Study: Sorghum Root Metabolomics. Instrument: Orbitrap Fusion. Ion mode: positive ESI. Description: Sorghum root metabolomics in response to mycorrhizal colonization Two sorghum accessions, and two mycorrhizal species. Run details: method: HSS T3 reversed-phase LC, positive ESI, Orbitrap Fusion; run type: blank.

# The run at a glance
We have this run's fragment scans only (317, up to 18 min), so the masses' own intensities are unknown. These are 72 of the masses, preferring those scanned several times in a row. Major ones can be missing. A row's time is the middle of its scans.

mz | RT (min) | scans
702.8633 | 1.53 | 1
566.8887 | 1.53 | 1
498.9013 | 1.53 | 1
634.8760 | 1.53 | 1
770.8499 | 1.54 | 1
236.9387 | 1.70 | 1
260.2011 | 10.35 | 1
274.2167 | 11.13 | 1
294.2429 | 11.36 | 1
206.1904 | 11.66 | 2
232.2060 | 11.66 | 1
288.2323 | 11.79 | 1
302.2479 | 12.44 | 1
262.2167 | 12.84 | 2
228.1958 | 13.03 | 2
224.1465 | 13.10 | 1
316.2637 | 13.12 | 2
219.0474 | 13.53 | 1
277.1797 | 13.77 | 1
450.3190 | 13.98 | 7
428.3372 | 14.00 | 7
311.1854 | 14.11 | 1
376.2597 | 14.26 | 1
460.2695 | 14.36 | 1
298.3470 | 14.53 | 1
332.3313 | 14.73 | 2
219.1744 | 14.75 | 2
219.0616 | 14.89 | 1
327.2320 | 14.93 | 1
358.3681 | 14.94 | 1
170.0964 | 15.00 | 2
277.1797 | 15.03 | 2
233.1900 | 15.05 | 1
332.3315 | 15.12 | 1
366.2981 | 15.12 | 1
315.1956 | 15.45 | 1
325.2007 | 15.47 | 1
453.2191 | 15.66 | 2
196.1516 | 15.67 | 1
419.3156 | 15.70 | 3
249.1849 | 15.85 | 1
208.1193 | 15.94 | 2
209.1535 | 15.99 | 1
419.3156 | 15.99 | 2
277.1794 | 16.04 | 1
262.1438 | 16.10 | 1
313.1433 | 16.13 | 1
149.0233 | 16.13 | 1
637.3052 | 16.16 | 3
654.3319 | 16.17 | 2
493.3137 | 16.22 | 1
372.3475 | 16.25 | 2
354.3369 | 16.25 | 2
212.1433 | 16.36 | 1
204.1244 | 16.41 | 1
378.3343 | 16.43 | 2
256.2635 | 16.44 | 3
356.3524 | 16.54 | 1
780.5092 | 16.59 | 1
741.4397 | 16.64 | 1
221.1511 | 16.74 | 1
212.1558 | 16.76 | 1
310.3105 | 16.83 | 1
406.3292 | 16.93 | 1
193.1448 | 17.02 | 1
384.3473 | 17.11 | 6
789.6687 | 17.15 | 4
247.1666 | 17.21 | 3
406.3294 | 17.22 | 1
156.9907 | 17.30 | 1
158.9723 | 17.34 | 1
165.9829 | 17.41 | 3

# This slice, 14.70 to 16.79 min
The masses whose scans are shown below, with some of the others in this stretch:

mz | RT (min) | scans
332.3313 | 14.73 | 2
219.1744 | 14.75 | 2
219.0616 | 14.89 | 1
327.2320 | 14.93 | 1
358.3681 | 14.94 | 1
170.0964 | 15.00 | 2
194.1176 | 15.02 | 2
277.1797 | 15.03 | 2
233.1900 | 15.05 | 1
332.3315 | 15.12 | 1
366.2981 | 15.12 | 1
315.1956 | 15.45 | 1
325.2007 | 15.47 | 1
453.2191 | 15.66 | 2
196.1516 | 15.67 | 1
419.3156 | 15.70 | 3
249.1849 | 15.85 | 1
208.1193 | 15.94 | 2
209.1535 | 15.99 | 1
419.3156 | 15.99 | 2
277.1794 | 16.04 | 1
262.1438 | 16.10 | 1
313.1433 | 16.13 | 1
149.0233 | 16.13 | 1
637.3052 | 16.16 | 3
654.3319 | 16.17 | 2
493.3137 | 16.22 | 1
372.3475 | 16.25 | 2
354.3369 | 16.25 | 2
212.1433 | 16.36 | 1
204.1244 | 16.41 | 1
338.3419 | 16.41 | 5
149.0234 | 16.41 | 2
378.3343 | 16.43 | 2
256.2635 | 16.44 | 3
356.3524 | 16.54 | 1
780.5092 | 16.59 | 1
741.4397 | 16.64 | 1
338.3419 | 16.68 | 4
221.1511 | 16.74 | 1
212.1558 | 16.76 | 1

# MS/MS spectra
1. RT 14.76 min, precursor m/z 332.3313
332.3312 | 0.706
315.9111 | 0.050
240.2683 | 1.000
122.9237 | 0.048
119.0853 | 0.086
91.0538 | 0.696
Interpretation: Ion formula C23H42N+; adduct and structure open.
Fragment ions: 332.3312 C23H42N+ precursor; 240.2683 C16H34N+ (C7H8 lost); 119.0853 C9H11+; 91.0538 C7H7+

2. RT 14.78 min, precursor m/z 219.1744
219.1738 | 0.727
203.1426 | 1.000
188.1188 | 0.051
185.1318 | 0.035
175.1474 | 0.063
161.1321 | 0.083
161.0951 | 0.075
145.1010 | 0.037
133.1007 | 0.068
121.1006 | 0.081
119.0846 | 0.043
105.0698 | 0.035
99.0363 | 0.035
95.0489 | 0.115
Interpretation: Ion formula C15H23O+; adduct and structure open. Likely class: Benzene and substituted derivatives.
Fragment ions: 219.1738 C15H23O+ precursor; 203.1426 C14H19O+ (CH4 lost); 175.1474 C13H19+ (C2H4O lost); 161.1321 C12H17+ (C3H6O lost); 161.0951 C11H13O+ (C4H10 lost); 133.1007 C10H13+ (C5H10O lost); 121.1006 C9H13+ (C6H10O lost); 119.0846 C9H11+ (C6H12O lost); 95.0489 C6H7O+ (C9H16 lost)

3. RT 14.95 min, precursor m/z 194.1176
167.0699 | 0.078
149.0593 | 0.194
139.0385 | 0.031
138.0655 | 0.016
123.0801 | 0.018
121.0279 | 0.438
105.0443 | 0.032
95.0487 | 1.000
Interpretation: Ion formula C11H16NO2+; adduct and structure open. Likely class: Benzene and substituted derivatives.
Fragment ions: 149.0593 C9H9O2+ (C2H7N lost); 121.0279 C7H5O2+ (C4H11N lost); 95.0487 C6H7O+ (C5H9NO lost)

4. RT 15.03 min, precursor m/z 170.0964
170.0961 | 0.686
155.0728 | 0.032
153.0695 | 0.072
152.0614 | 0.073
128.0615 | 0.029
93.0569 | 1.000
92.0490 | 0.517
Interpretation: Diphenylamine, C12H11N, [M+H]+, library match (level 2). SMILES c1ccc(Nc2ccccc2)cc1. (Benzene and substituted derivatives).
Fragment ions: 170.0961 C12H12N+ precursor; 153.0695 C12H9+ (NH3 lost); 93.0569 C6H7N+•; 92.0490 C6H6N+ (C6H6 lost)

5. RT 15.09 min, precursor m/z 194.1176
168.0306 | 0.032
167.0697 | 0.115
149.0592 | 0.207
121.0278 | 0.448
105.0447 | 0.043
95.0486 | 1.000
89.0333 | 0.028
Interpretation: Ion formula C11H16NO2+; adduct and structure open. Likely class: Benzene and substituted derivatives.
Fragment ions: 149.0592 C9H9O2+ (C2H7N lost); 121.0278 C7H5O2+ (C4H11N lost); 95.0486 C6H7O+ (C5H9NO lost)

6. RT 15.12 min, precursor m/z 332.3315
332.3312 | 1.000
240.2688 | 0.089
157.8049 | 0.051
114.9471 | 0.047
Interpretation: Ion formula C23H42N+; adduct and structure open.

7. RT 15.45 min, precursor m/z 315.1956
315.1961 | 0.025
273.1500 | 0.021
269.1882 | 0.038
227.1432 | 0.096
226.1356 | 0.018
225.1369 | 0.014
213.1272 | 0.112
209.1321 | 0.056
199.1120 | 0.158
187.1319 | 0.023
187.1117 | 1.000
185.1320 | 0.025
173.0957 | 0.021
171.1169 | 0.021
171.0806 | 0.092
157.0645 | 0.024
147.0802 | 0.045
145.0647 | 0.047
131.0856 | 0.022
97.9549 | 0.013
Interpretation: Tentatively CC(C)c1ccc2c(c1)C(=O)CC1C(C)(C(=O)O)CCCC21C (C20H26O3, [M+H]+). Likely class: Prenol lipids.
Fragment ions: 315.1961 C20H27O3+ precursor; 227.1432 C16H19O+ (C4H8O2 lost); 213.1272 C15H17O+ (C5H10O2 lost); 209.1321 C16H17+ (C4H10O3 lost); 199.1120 C14H15O+ (C6H12O2 lost); 187.1117 C13H15O+ (C7H12O2 lost); 171.0806 C12H11O+ (C8H16O2 lost); 147.0802 C10H11O+ (C10H16O2 lost); 145.0647 C10H9O+ (C10H18O2 lost)
Possible structures for C20H26O3 [M+H]+ (probability): CC(C)c1ccc2c(c1)C(=O)CC1C(C)(C(=O)O)CCCC21C 0.68; CC(C)c1ccc2c(c1)C(=O)CC1C(C)(C)CCCC21C(=O)O 0.06; CC(C)c1ccc2c(c1)C(=O)CC1C(C)(OC=O)CCCC21C 0.05; CC(C)c1ccc2c(c1)CC(=O)C1C(C)(C(=O)O)CCCC21C 0.04; CC(C)c1ccc2c(c1)C(=O)CC1(C)C(C(=O)O)CCCC21C 0.04; other 0.13

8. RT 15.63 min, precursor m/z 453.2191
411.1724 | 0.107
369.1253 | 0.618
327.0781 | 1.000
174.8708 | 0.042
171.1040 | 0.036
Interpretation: Likely formula C27H33O4P ([M+H]+, ion C27H34O4P+).

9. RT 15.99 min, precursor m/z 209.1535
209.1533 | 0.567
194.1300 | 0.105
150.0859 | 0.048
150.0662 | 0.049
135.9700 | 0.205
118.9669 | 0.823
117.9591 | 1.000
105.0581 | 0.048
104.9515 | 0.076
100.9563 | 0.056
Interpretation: Ion formula C13H21O2+; adduct and structure open. This scan alone may not settle the call. Some main peaks are unassigned, so the spectrum may be mixed.

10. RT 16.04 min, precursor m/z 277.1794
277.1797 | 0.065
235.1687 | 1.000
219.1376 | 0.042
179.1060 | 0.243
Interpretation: Likely formula C17H24O3 ([M+H]+, ion C17H25O3+).
Fragment ions: 277.1797 C17H25O3+ precursor; 235.1687 C15H23O2+ (C2H2O lost); 219.1376 C14H19O2+ (C3H6O lost); 179.1060 C11H15O2+ (C6H10O lost)
Possible structures for C17H24O3 [M+H]+ (probability): (3,6-ditert-butyl-2-formylphenyl) acetate, CC(=O)Oc1c(C(C)(C)C)ccc(C(C)(C)C)c1C=O 0.09; (2,6-ditert-butyl-4-formylphenyl) acetate, CC(=O)Oc1c(C(C)(C)C)cc(C=O)cc1C(C)(C)C 0.04; CC(=O)OC=C1C=C(C(C)(C)C)C(=O)C(C(C)(C)C)=C1 0.03; other 0.84

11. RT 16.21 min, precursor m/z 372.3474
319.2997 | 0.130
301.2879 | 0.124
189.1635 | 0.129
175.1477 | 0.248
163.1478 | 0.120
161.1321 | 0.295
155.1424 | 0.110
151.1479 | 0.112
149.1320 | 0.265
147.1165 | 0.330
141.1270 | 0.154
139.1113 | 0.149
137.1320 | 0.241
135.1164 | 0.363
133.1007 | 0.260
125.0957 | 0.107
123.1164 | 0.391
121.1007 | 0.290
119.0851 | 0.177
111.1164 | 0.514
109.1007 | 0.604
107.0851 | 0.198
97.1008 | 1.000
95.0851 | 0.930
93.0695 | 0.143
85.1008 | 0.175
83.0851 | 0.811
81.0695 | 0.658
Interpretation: Ion formula C22H46NO3+; adduct and structure open.
Fragment ions: 301.2879 C22H37+; 189.1635 C14H21+; 175.1477 C13H19+; 163.1478 C12H19+; 161.1321 C12H17+; 155.1424 C10H19O+; 151.1479 C11H19+; 149.1320 C11H17+; 147.1165 C11H15+; 141.1270 C9H17O+; 139.1113 C9H15O+; 137.1320 C10H17+; 135.1164 C10H15+; 133.1007 C10H13+; 125.0957 C8H13O+; 123.1164 C9H15+; 121.1007 C9H13+; 119.0851 C9H11+; 111.1164 C8H15+; 109.1007 C8H13+; 107.0851 C8H11+; 97.1008 C7H13+; 95.0851 C7H11+; 93.0695 C7H9+; 85.1008 C6H13+; 83.0851 C6H11+; 81.0695 C6H9+

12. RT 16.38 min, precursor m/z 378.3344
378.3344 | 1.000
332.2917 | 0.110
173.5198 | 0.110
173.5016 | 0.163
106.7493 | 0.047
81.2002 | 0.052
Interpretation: Ion formula C22H45NNaO2+; adduct and structure open. This ion alone may not settle the call.

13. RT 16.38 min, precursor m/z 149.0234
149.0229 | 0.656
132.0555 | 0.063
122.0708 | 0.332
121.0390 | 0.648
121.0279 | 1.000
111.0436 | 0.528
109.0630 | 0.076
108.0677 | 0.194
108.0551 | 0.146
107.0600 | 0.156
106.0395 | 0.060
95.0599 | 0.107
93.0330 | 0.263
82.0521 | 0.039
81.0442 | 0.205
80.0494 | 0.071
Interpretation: Ion formula C8H5O3+; adduct and structure open. Some main peaks are unassigned, so the spectrum may be mixed.

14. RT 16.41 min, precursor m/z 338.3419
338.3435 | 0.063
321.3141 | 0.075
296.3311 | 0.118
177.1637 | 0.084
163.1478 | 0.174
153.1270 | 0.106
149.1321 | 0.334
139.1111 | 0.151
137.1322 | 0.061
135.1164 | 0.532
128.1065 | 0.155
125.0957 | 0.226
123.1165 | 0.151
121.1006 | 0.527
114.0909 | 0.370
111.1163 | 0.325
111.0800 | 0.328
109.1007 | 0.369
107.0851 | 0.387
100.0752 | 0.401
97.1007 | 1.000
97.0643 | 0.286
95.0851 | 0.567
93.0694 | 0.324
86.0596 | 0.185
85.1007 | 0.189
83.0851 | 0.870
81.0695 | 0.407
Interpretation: Likely formula C22H43NO ([M+H]+, ion C22H44NO+). Likely class: Fatty Acyls.
Fragment ions: 338.3435 C22H44NO+ precursor; 321.3141 C22H41O+ (NH3 lost); 296.3311 C20H42N+ (C2H2O lost); 177.1637 C13H21+; 163.1478 C12H19+; 153.1270 C10H17O+ (C12H27N lost); 149.1321 C11H17+; 139.1111 C9H15O+ (C13H29N lost); 137.1322 C10H17+; 135.1164 C10H15+; 128.1065 C7H14NO+; 125.0957 C8H13O+; 123.1165 C9H15+; 121.1006 C9H13+; 114.0909 C6H12NO+; 111.1163 C8H15+; 111.0800 C7H11O+; 109.1007 C8H13+; 107.0851 C8H11+; 100.0752 C5H10NO+; 97.1007 C7H13+; 97.0643 C6H9O+; 95.0851 C7H11+; 93.0694 C7H9+; 86.0596 C4H8NO+; 85.1007 C6H13+; 83.0851 C6H11+; 81.0695 C6H9+

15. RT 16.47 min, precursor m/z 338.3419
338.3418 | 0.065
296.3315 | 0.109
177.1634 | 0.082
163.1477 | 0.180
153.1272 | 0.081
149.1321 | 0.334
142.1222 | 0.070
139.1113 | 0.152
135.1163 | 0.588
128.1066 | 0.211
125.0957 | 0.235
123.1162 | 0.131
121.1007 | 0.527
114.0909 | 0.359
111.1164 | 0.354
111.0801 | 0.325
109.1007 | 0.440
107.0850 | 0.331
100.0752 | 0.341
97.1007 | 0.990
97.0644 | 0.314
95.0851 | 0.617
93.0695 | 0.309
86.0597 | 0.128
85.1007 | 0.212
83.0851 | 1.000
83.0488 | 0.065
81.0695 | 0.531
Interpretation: Likely formula C22H43NO ([M+H]+, ion C22H44NO+). Likely class: Fatty Acyls.
Fragment ions: 338.3418 C22H44NO+ precursor; 177.1634 C13H21+; 163.1477 C12H19+; 153.1272 C10H17O+ (C12H27N lost); 149.1321 C11H17+; 142.1222 C8H16NO+ (C14H28 lost); 139.1113 C9H15O+ (C13H29N lost); 135.1163 C10H15+; 128.1066 C7H14NO+; 125.0957 C8H13O+; 123.1162 C9H15+; 121.1007 C9H13+; 114.0909 C6H12NO+; 111.1164 C8H15+; 111.0801 C7H11O+; 109.1007 C8H13+; 107.0850 C8H11+; 100.0752 C5H10NO+; 97.1007 C7H13+; 97.0644 C6H9O+; 95.0851 C7H11+; 93.0695 C7H9+; 86.0597 C4H8NO+; 85.1007 C6H13+; 83.0851 C6H11+; 83.0488 C5H7O+; 81.0695 C6H9+

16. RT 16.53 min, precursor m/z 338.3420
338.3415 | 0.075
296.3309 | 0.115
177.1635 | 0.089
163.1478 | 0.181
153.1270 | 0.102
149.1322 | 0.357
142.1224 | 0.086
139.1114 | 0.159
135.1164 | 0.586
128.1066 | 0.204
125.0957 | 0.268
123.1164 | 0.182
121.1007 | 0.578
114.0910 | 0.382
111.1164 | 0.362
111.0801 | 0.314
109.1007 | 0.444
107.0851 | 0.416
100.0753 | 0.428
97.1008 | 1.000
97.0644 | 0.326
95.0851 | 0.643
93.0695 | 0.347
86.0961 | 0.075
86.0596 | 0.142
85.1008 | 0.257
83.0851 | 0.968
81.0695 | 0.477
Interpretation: Likely formula C22H43NO ([M+H]+, ion C22H44NO+). Likely class: Fatty Acyls.
Fragment ions: 338.3415 C22H44NO+ precursor; 296.3309 C20H42N+ (C2H2O lost); 177.1635 C13H21+; 163.1478 C12H19+; 153.1270 C10H17O+ (C12H27N lost); 149.1322 C11H17+; 142.1224 C8H16NO+ (C14H28 lost); 139.1114 C9H15O+ (C13H29N lost); 135.1164 C10H15+; 128.1066 C7H14NO+; 125.0957 C8H13O+; 123.1164 C9H15+; 121.1007 C9H13+; 114.0910 C6H12NO+; 111.1164 C8H15+; 111.0801 C7H11O+; 109.1007 C8H13+; 107.0851 C8H11+; 100.0753 C5H10NO+; 97.1008 C7H13+; 97.0644 C6H9O+; 95.0851 C7H11+; 93.0695 C7H9+; 86.0961 C5H12N+; 86.0596 C4H8NO+; 85.1008 C6H13+; 83.0851 C6H11+; 81.0695 C6H9+

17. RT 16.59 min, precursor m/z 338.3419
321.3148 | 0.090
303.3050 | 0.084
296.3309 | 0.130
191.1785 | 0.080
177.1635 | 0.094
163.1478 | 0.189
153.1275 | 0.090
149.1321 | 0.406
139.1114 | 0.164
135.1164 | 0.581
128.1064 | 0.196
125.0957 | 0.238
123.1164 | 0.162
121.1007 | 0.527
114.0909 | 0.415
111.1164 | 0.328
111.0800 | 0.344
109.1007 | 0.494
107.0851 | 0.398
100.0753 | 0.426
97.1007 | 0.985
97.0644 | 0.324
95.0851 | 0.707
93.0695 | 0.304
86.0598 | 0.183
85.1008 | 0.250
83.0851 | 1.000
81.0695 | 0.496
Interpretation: Likely formula C22H43NO ([M+H]+, ion C22H44NO+). Likely class: Fatty Acyls.
Fragment ions: 321.3148 C22H41O+ (NH3 lost); 296.3309 C20H42N+ (C2H2O lost); 177.1635 C13H21+; 163.1478 C12H19+; 153.1275 C10H17O+ (C12H27N lost); 149.1321 C11H17+; 139.1114 C9H15O+ (C13H29N lost); 135.1164 C10H15+; 128.1064 C7H14NO+; 125.0957 C8H13O+; 123.1164 C9H15+; 121.1007 C9H13+; 114.0909 C6H12NO+; 111.1164 C8H15+; 111.0800 C7H11O+; 109.1007 C8H13+; 107.0851 C8H11+; 100.0753 C5H10NO+; 97.1007 C7H13+; 97.0644 C6H9O+; 95.0851 C7H11+; 93.0695 C7H9+; 86.0598 C4H8NO+; 85.1008 C6H13+; 83.0851 C6H11+; 81.0695 C6H9+

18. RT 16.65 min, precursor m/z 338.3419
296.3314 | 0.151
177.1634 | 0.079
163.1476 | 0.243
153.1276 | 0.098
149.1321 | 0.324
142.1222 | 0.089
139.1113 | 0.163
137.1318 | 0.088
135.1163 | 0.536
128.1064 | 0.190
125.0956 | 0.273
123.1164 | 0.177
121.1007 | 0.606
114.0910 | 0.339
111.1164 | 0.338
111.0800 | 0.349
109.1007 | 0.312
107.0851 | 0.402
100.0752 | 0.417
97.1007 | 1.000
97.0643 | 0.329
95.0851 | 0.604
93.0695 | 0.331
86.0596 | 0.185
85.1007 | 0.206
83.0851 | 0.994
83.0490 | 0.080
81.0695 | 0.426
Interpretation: Likely formula C22H43NO ([M+H]+, ion C22H44NO+). Likely class: Fatty Acyls.
Fragment ions: 177.1634 C13H21+; 163.1476 C12H19+; 153.1276 C10H17O+ (C12H27N lost); 149.1321 C11H17+; 142.1222 C8H16NO+ (C14H28 lost); 139.1113 C9H15O+ (C13H29N lost); 137.1318 C10H17+; 135.1163 C10H15+; 128.1064 C7H14NO+; 125.0956 C8H13O+; 123.1164 C9H15+; 121.1007 C9H13+; 114.0910 C6H12NO+; 111.1164 C8H15+; 111.0800 C7H11O+; 109.1007 C8H13+; 107.0851 C8H11+; 100.0752 C5H10NO+; 97.1007 C7H13+; 97.0643 C6H9O+; 95.0851 C7H11+; 93.0695 C7H9+; 86.0596 C4H8NO+; 85.1007 C6H13+; 83.0851 C6H11+; 83.0490 C5H7O+; 81.0695 C6H9+

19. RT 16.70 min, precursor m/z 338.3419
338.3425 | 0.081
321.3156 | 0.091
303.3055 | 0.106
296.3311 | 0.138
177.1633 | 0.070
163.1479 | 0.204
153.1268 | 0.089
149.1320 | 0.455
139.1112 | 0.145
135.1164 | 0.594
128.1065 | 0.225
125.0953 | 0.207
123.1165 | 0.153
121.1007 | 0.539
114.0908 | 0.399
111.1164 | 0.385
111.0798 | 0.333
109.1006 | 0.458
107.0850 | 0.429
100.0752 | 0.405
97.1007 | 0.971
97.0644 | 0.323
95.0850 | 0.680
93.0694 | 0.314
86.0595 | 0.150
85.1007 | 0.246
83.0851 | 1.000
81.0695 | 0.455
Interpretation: Likely formula C22H43NO ([M+H]+, ion C22H44NO+).
Fragment ions: 338.3425 C22H44NO+ precursor; 296.3311 C20H42N+ (C2H2O lost); 177.1633 C13H21+; 163.1479 C12H19+; 153.1268 C10H17O+ (C12H27N lost); 149.1320 C11H17+; 139.1112 C9H15O+ (C13H29N lost); 135.1164 C10H15+; 128.1065 C7H14NO+; 125.0953 C8H13O+; 123.1165 C9H15+; 121.1007 C9H13+; 114.0908 C6H12NO+; 111.1164 C8H15+; 111.0798 C7H11O+; 109.1006 C8H13+; 107.0850 C8H11+; 100.0752 C5H10NO+; 97.1007 C7H13+; 97.0644 C6H9O+; 95.0850 C7H11+; 93.0694 C7H9+; 86.0595 C4H8NO+; 85.1007 C6H13+; 83.0851 C6H11+; 81.0695 C6H9+

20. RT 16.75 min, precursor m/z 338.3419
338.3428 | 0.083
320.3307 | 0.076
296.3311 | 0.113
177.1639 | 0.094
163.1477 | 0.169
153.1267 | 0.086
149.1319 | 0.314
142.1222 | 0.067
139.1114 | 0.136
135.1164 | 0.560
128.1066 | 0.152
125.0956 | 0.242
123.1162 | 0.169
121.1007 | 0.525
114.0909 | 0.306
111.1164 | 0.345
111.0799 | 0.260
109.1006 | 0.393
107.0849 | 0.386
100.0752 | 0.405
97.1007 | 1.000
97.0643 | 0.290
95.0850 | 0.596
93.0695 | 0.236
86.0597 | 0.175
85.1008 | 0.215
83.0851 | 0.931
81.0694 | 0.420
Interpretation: Likely formula C22H43NO ([M+H]+, ion C22H44NO+). Likely class: Fatty Acyls.
Fragment ions: 338.3428 C22H44NO+ precursor; 320.3307 C22H42N+ (H2O lost); 296.3311 C20H42N+ (C2H2O lost); 177.1639 C13H21+; 163.1477 C12H19+; 153.1267 C10H17O+ (C12H27N lost); 149.1319 C11H17+; 142.1222 C8H16NO+ (C14H28 lost); 139.1114 C9H15O+ (C13H29N lost); 135.1164 C10H15+; 128.1066 C7H14NO+; 125.0956 C8H13O+; 123.1162 C9H15+; 121.1007 C9H13+; 114.0909 C6H12NO+; 111.1164 C8H15+; 111.0799 C7H11O+; 109.1006 C8H13+; 107.0849 C8H11+; 100.0752 C5H10NO+; 97.1007 C7H13+; 97.0643 C6H9O+; 95.0850 C7H11+; 93.0695 C7H9+; 86.0597 C4H8NO+; 85.1008 C6H13+; 83.0851 C6H11+; 81.0694 C6H9+

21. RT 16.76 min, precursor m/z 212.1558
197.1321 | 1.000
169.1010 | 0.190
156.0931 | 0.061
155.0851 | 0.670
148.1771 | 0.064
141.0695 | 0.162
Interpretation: Low-mass fragments fit 169.1010 C13H13+, 155.0851 C12H11+, 141.0695 C11H9+. No formula scored well. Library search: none.

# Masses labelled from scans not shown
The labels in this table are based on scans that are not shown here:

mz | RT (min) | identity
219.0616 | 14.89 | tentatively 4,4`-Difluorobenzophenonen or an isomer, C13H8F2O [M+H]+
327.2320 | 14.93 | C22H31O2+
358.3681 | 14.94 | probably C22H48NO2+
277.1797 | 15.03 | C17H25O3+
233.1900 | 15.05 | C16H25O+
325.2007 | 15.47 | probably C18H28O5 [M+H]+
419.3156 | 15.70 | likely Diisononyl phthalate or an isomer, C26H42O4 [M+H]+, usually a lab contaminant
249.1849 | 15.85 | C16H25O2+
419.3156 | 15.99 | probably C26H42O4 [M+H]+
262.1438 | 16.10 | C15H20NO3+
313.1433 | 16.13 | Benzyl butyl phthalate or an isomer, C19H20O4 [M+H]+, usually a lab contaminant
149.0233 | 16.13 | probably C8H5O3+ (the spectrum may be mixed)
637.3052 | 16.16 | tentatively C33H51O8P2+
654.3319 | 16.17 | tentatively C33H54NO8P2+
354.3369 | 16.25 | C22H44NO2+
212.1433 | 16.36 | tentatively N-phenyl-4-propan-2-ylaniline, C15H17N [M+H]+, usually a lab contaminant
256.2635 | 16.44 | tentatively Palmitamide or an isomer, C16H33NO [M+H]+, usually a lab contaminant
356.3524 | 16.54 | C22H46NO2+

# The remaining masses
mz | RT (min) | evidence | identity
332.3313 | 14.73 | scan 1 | C23H42N+
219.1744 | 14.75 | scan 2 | C15H23O+
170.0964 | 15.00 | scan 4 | putatively Diphenylamine, C12H11N [M+H]+
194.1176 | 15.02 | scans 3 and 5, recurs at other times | C11H16NO2+ (perhaps background, or a peak's tail)
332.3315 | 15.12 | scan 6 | probably C23H42N+
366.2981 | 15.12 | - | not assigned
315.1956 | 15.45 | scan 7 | tentatively CC(C)c1ccc2c(c1)C(=O)CC1C(C)(C(=O)O)CCCC21C, C20H26O3 [M+H]+
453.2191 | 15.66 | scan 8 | probably C27H33O4P [M+H]+
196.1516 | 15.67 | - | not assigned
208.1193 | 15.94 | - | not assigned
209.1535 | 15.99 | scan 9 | probably C13H21O2+ (the spectrum may be mixed)
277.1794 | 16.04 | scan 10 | probably C17H24O3 [M+H]+
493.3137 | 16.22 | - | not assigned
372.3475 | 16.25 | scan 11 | C22H46NO3+
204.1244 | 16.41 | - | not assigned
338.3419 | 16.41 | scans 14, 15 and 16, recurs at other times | probably C22H43NO [M+H]+ (perhaps background, or a peak's tail)
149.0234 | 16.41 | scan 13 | probably C8H5O3+ (the spectrum may be mixed)
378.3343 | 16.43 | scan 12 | probably C22H45NNaO2+
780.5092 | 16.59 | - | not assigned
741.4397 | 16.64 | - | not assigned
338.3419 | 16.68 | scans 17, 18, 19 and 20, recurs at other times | probably C22H43NO [M+H]+ (perhaps background, or a peak's tail)
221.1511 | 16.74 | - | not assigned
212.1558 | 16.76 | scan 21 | not assigned